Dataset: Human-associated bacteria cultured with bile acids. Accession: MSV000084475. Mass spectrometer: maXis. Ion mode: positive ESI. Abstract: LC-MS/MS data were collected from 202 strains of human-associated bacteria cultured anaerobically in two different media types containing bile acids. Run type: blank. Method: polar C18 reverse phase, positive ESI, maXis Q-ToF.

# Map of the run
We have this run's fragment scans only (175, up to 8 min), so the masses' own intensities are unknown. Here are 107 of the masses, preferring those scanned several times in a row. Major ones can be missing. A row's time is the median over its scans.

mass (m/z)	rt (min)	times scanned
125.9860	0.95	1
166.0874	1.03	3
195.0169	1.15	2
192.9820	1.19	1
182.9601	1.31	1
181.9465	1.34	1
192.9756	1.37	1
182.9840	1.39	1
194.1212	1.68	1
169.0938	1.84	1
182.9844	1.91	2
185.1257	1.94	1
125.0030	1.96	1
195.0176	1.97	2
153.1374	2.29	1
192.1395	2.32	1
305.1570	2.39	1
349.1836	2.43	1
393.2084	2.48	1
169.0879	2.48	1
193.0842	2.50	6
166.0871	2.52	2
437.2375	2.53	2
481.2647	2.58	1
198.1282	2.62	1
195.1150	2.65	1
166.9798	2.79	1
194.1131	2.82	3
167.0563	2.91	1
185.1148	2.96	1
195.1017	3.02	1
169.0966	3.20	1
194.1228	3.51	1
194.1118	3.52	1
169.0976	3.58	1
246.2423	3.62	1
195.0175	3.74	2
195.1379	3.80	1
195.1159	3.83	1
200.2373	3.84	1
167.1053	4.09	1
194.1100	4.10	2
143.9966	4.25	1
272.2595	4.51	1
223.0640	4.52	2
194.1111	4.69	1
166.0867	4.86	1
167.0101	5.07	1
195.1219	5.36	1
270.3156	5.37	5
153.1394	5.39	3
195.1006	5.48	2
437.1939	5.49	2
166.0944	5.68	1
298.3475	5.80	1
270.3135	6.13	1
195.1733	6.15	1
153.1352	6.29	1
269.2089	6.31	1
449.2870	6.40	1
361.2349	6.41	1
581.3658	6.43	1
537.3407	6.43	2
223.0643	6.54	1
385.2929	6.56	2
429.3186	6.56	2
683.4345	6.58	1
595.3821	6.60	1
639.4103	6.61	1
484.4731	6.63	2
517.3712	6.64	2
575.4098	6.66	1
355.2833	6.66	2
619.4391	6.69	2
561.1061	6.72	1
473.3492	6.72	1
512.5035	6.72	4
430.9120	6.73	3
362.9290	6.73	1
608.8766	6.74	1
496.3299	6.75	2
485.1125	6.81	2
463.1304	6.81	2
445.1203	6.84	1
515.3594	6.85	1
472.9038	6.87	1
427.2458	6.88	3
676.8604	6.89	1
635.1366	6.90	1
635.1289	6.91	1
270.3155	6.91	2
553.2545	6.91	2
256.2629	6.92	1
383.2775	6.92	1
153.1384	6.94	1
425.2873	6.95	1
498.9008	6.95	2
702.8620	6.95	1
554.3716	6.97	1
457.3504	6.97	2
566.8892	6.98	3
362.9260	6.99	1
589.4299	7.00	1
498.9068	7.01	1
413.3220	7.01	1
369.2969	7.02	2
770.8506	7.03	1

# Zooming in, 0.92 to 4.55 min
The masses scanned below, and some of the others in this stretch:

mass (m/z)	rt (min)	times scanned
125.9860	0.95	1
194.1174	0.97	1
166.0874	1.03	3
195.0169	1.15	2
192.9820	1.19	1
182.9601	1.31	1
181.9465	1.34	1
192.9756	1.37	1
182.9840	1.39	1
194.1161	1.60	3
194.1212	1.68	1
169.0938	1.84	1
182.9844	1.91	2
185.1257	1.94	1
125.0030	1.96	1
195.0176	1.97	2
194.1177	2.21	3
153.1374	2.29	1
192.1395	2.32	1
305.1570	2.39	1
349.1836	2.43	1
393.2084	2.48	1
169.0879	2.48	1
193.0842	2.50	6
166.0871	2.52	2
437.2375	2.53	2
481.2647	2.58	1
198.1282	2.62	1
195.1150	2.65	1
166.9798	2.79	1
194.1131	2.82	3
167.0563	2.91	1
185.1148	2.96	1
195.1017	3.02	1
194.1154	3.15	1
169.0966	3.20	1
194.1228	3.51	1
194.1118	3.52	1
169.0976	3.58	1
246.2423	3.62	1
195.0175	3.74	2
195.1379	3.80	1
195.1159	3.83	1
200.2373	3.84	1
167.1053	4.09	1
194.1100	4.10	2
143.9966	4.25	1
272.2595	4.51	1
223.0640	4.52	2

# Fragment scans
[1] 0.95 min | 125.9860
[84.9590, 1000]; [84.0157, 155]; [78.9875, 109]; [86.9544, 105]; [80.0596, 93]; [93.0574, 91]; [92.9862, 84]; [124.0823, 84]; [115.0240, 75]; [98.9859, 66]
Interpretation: Likely inorganic or metal-containing ion. A better scan would help confirm this.

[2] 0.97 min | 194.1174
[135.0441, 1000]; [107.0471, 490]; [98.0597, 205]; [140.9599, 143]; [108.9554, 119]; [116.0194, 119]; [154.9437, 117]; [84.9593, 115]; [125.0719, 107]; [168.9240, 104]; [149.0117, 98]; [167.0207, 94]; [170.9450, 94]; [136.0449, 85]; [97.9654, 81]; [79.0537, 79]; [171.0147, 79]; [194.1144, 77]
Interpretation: Mass differences fit C3H9N to 135.0441. C11H16NO2+; most likely C11H15NO2 as [M+H]+. No structure assigned. Some main peaks are unassigned, so the spectrum may be mixed.

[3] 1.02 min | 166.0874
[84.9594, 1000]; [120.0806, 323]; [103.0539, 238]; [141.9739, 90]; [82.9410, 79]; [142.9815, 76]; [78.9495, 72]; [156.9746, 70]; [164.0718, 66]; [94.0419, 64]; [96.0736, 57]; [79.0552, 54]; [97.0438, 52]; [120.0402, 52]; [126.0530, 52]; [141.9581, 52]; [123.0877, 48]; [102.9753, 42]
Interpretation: Ion formula probably C9H12NO2+. A better scan would help confirm this. Some main peaks are unassigned, so the spectrum may be mixed.

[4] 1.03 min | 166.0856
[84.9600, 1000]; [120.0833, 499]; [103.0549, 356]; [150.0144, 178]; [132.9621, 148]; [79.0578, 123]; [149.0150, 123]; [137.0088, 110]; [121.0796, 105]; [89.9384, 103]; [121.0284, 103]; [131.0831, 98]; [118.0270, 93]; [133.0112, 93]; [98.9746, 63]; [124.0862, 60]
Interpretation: Mass differences fit C2H7N to 121.0284. Ion formula probably C9H12NO2+. A better scan would help confirm this. Some main peaks are unassigned, so the spectrum may be mixed.

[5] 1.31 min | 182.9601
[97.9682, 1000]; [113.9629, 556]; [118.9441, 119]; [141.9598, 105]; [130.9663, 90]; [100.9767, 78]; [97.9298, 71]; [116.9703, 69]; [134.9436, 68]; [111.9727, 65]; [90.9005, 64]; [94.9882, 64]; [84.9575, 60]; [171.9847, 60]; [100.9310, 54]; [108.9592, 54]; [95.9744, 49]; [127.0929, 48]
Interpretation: Likely inorganic or metal-containing ion.

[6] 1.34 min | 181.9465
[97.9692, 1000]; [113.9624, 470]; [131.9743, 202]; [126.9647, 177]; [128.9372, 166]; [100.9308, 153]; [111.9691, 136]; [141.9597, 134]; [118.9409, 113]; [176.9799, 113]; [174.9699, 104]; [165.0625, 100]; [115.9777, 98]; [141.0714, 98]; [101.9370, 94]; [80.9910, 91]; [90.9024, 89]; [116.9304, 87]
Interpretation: Likely inorganic or metal-containing ion.

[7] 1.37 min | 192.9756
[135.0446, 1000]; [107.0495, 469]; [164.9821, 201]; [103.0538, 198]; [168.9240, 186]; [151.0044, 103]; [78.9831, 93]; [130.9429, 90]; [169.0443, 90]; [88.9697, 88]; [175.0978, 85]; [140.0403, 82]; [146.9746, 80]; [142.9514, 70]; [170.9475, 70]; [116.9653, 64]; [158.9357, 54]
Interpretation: No annotation.

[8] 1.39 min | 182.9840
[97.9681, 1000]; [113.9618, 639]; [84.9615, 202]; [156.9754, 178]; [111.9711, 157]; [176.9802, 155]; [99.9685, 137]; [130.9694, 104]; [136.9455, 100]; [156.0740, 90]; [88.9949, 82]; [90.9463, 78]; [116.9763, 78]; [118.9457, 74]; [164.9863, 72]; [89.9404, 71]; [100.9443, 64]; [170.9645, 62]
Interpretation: Likely inorganic or metal-containing ion.

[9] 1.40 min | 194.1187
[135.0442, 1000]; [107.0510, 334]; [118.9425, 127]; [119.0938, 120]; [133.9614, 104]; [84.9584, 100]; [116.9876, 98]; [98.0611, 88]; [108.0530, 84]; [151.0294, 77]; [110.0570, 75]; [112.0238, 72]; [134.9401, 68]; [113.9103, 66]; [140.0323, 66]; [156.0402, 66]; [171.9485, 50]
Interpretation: Mass differences fit C3H9N to 135.0442. Ion formula C11H16NO2+; adduct and structure open. A better scan would help confirm this.
Chance of each structure for C11H16NO2 [M]+:
  (4-carboxyphenyl)methyl-trimethylazanium, C[N+](C)(C)Cc1ccc(C(=O)O)cc1, p=0.26
  C[N+](C)(C)CC(=O)c1ccc(O)cc1 (in silico), p=0.06
  something else, p=0.68

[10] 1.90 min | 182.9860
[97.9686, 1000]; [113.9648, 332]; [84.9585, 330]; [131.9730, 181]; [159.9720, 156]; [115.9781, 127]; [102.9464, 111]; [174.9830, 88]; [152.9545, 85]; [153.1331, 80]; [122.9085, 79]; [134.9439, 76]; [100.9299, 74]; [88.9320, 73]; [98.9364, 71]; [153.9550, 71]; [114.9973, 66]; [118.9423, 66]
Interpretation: Likely inorganic or metal-containing ion.

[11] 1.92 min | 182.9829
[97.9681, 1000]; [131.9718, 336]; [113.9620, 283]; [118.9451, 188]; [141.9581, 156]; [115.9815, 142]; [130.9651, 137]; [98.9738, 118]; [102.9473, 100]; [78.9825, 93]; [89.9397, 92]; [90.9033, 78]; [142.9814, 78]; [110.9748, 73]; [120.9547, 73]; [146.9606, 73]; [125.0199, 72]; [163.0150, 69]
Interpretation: Likely inorganic or metal-containing ion.

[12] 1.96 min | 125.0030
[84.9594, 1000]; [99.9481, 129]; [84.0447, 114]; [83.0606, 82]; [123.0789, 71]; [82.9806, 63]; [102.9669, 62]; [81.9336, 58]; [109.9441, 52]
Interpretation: Likely inorganic or metal-containing ion.

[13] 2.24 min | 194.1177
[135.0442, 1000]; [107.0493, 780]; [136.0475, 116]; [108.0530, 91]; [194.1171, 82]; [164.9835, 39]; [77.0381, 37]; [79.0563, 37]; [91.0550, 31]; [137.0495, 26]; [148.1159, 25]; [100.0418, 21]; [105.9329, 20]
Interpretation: Mass differences fit C3H9N to 135.0442. Ion formula C11H16NO2+; adduct and structure open. A better scan would help confirm this.

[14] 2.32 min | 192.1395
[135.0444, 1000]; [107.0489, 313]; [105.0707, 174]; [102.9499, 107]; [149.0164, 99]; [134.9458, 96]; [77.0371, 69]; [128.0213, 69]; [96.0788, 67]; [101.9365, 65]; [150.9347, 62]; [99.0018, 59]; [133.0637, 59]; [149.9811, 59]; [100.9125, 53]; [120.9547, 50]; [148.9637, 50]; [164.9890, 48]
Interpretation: Ion formula C12H18NO+; adduct and structure open. A better scan would help confirm this. Some main peaks are unassigned, so the spectrum may be mixed.

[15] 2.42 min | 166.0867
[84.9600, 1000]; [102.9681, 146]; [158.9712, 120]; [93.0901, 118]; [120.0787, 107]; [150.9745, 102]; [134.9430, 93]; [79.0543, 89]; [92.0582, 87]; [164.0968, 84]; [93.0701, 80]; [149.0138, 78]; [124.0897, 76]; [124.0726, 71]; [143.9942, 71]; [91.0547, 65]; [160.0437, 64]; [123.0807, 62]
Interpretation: Ion formula probably C9H12NO2+. A better scan would help confirm this. Some main peaks are unassigned, so the spectrum may be mixed.

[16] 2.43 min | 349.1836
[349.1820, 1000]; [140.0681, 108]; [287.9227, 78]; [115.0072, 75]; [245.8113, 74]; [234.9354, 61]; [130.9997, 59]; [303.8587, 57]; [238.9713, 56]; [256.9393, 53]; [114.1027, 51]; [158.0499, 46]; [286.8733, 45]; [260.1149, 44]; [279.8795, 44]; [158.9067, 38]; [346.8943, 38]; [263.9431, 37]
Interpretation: Ion formula probably C18H23F2N4O+. A better scan would help confirm this.

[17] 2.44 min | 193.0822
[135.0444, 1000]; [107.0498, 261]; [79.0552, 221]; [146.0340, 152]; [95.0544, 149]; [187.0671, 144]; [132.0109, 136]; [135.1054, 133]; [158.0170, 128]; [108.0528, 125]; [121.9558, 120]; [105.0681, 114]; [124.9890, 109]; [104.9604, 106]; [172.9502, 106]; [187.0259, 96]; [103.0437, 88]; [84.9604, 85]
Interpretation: Fragments with one fitting formula: 79.0552 C6H7+.

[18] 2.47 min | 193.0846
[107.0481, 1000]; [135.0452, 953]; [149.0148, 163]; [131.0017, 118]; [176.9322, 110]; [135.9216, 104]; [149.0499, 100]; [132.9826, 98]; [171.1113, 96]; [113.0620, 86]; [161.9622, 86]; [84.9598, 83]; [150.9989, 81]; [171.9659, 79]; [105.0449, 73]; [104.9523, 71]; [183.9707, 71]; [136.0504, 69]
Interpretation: Ion formula C11H13O3+; adduct and structure open. A better scan would help confirm this.

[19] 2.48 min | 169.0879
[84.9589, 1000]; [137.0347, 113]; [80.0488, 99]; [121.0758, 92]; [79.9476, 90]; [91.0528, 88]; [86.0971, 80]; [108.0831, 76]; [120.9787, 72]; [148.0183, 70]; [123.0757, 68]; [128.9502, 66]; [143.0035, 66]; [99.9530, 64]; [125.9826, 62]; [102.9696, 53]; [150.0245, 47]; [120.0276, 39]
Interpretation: Not annotated.

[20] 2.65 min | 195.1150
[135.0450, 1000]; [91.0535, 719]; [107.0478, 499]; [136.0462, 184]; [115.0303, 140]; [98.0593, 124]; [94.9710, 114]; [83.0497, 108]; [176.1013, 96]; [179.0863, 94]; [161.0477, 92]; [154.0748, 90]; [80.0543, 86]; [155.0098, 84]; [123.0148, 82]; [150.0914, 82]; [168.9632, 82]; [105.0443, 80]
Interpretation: Fragments with one fitting formula: 91.0535 C7H7+, 83.0497 C5H7O+.

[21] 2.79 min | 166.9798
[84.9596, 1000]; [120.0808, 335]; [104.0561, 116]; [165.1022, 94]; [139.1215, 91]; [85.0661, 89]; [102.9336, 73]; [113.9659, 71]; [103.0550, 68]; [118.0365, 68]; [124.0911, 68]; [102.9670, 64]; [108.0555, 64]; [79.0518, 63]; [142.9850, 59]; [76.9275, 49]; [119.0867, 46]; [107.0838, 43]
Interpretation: No annotation.

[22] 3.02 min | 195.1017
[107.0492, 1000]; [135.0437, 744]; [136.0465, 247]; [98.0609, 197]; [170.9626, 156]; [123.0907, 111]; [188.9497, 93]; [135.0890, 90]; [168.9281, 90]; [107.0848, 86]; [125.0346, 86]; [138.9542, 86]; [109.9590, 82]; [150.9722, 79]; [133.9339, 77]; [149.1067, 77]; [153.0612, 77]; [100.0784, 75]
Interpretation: Assigned product ions: 135.0437 C8H7O2+, 107.0492 C7H7O+. C11H15O3+; most likely C11H14O3 as [M+H]+. No structure assigned.

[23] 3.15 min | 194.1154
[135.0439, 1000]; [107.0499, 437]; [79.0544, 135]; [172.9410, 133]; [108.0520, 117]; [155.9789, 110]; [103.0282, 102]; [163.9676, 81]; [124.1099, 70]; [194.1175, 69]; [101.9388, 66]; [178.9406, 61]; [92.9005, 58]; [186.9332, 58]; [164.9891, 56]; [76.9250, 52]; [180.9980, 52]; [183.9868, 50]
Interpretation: Unknown.

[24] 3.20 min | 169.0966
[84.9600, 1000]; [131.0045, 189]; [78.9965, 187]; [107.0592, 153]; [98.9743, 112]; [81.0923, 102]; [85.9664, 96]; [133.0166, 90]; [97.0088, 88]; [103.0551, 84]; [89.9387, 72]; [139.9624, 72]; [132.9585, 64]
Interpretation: Ion formula probably C8H13N2O2+. A better scan would help confirm this. Some main peaks are unassigned, so the spectrum may be mixed.

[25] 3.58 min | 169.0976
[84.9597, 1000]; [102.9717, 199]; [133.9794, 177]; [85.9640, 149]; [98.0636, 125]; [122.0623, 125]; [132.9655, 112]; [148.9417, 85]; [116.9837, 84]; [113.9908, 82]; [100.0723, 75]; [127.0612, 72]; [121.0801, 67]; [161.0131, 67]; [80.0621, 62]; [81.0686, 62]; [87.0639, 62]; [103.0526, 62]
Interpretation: Ion formula probably C8H13N2O2+. Some main peaks are unassigned, so the spectrum may be mixed.

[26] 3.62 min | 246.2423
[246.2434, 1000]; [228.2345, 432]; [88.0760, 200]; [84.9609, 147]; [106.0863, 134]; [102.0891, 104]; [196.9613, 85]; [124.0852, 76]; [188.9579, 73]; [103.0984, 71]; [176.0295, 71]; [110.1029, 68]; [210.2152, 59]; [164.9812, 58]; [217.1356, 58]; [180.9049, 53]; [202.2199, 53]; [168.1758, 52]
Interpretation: Peaks explained: 106.0863 C4H12NO2+, 88.0760 C4H10NO+. Ion formula probably C14H32NO2+.

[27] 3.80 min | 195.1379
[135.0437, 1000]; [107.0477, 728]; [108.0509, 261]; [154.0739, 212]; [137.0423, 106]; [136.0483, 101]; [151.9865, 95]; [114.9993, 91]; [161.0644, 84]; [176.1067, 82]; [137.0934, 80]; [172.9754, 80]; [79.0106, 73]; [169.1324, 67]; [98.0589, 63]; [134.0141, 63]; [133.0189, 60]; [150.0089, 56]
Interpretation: Ion formula probably C12H19O2+. The call may need more than this one scan. Some main peaks are unassigned, so the spectrum may be mixed.

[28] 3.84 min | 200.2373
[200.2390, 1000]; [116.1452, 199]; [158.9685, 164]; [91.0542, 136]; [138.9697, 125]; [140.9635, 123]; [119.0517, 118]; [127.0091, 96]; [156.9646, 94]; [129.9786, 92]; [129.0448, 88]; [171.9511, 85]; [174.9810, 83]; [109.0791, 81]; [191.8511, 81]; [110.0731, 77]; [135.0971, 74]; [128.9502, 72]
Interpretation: No confident match or formula.

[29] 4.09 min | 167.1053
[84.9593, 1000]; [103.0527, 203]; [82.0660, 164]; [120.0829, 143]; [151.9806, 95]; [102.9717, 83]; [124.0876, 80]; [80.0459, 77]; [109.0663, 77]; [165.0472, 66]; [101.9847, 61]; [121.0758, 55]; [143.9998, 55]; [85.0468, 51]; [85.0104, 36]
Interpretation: Fragments with one fitting formula: 121.0758 C7H9N2+.

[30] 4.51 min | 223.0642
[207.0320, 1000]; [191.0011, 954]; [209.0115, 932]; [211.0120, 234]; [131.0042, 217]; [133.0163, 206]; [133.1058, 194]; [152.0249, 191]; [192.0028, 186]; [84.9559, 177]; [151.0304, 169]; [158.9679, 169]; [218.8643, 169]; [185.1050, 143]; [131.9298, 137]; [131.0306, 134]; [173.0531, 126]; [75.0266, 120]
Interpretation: Ion formula probably C9H19S3+. A better scan would help confirm this. Some main peaks are unassigned, so the spectrum may be mixed.

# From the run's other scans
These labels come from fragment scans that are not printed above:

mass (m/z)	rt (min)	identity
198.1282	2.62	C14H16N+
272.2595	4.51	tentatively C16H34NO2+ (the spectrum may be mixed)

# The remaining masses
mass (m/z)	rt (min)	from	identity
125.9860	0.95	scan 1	probably an inorganic or metal-containing ion
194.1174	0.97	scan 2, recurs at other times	probably C11H15NO2 [M+H]+ (the spectrum may be mixed) (perhaps background, or a peak's tail)
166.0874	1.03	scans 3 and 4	tentatively C9H12NO2+ (the spectrum may be mixed)
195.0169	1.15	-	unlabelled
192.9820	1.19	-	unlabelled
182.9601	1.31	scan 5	probably an inorganic or metal-containing ion
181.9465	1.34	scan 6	probably an inorganic or metal-containing ion
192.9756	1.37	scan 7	unlabelled
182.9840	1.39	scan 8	probably an inorganic or metal-containing ion
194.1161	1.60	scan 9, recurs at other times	probably C11H16NO2+ (perhaps background, or a peak's tail)
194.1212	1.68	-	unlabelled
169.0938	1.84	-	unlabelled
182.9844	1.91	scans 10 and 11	probably an inorganic or metal-containing ion
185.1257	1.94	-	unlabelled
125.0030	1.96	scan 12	probably an inorganic or metal-containing ion
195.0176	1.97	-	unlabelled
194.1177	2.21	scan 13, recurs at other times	probably C11H16NO2+ (perhaps background, or a peak's tail)
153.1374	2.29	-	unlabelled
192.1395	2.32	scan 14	probably C12H18NO+ (the spectrum may be mixed)
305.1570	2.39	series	likely an ethoxylated polymer, in a series 44.026 Da apart in neutral mass
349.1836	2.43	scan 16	tentatively C18H23F2N4O+
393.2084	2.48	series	likely an ethoxylated polymer, in a series 44.026 Da apart in neutral mass
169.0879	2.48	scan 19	unlabelled
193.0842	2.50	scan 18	probably C11H13O3+
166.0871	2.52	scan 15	tentatively C9H12NO2+ (the spectrum may be mixed)
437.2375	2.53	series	likely an ethoxylated polymer, in a series 44.026 Da apart in neutral mass
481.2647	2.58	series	likely an ethoxylated polymer, in a series 44.026 Da apart in neutral mass
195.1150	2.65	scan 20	unlabelled
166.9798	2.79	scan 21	unlabelled
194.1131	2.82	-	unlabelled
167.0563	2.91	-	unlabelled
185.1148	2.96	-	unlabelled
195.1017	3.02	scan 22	probably C11H14O3 [M+H]+
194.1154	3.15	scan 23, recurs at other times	unlabelled (perhaps background, or a peak's tail)
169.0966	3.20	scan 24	tentatively C8H13N2O2+ (the spectrum may be mixed)
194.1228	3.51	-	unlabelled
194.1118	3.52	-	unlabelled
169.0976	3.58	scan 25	tentatively C8H13N2O2+ (the spectrum may be mixed)
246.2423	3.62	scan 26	tentatively C14H32NO2+
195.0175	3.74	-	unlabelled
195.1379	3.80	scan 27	tentatively C12H19O2+ (the spectrum may be mixed)
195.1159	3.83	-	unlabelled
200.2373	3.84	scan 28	unlabelled
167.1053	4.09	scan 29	unlabelled
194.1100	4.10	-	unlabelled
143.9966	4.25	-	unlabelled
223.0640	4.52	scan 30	tentatively C9H19S3+ (the spectrum may be mixed)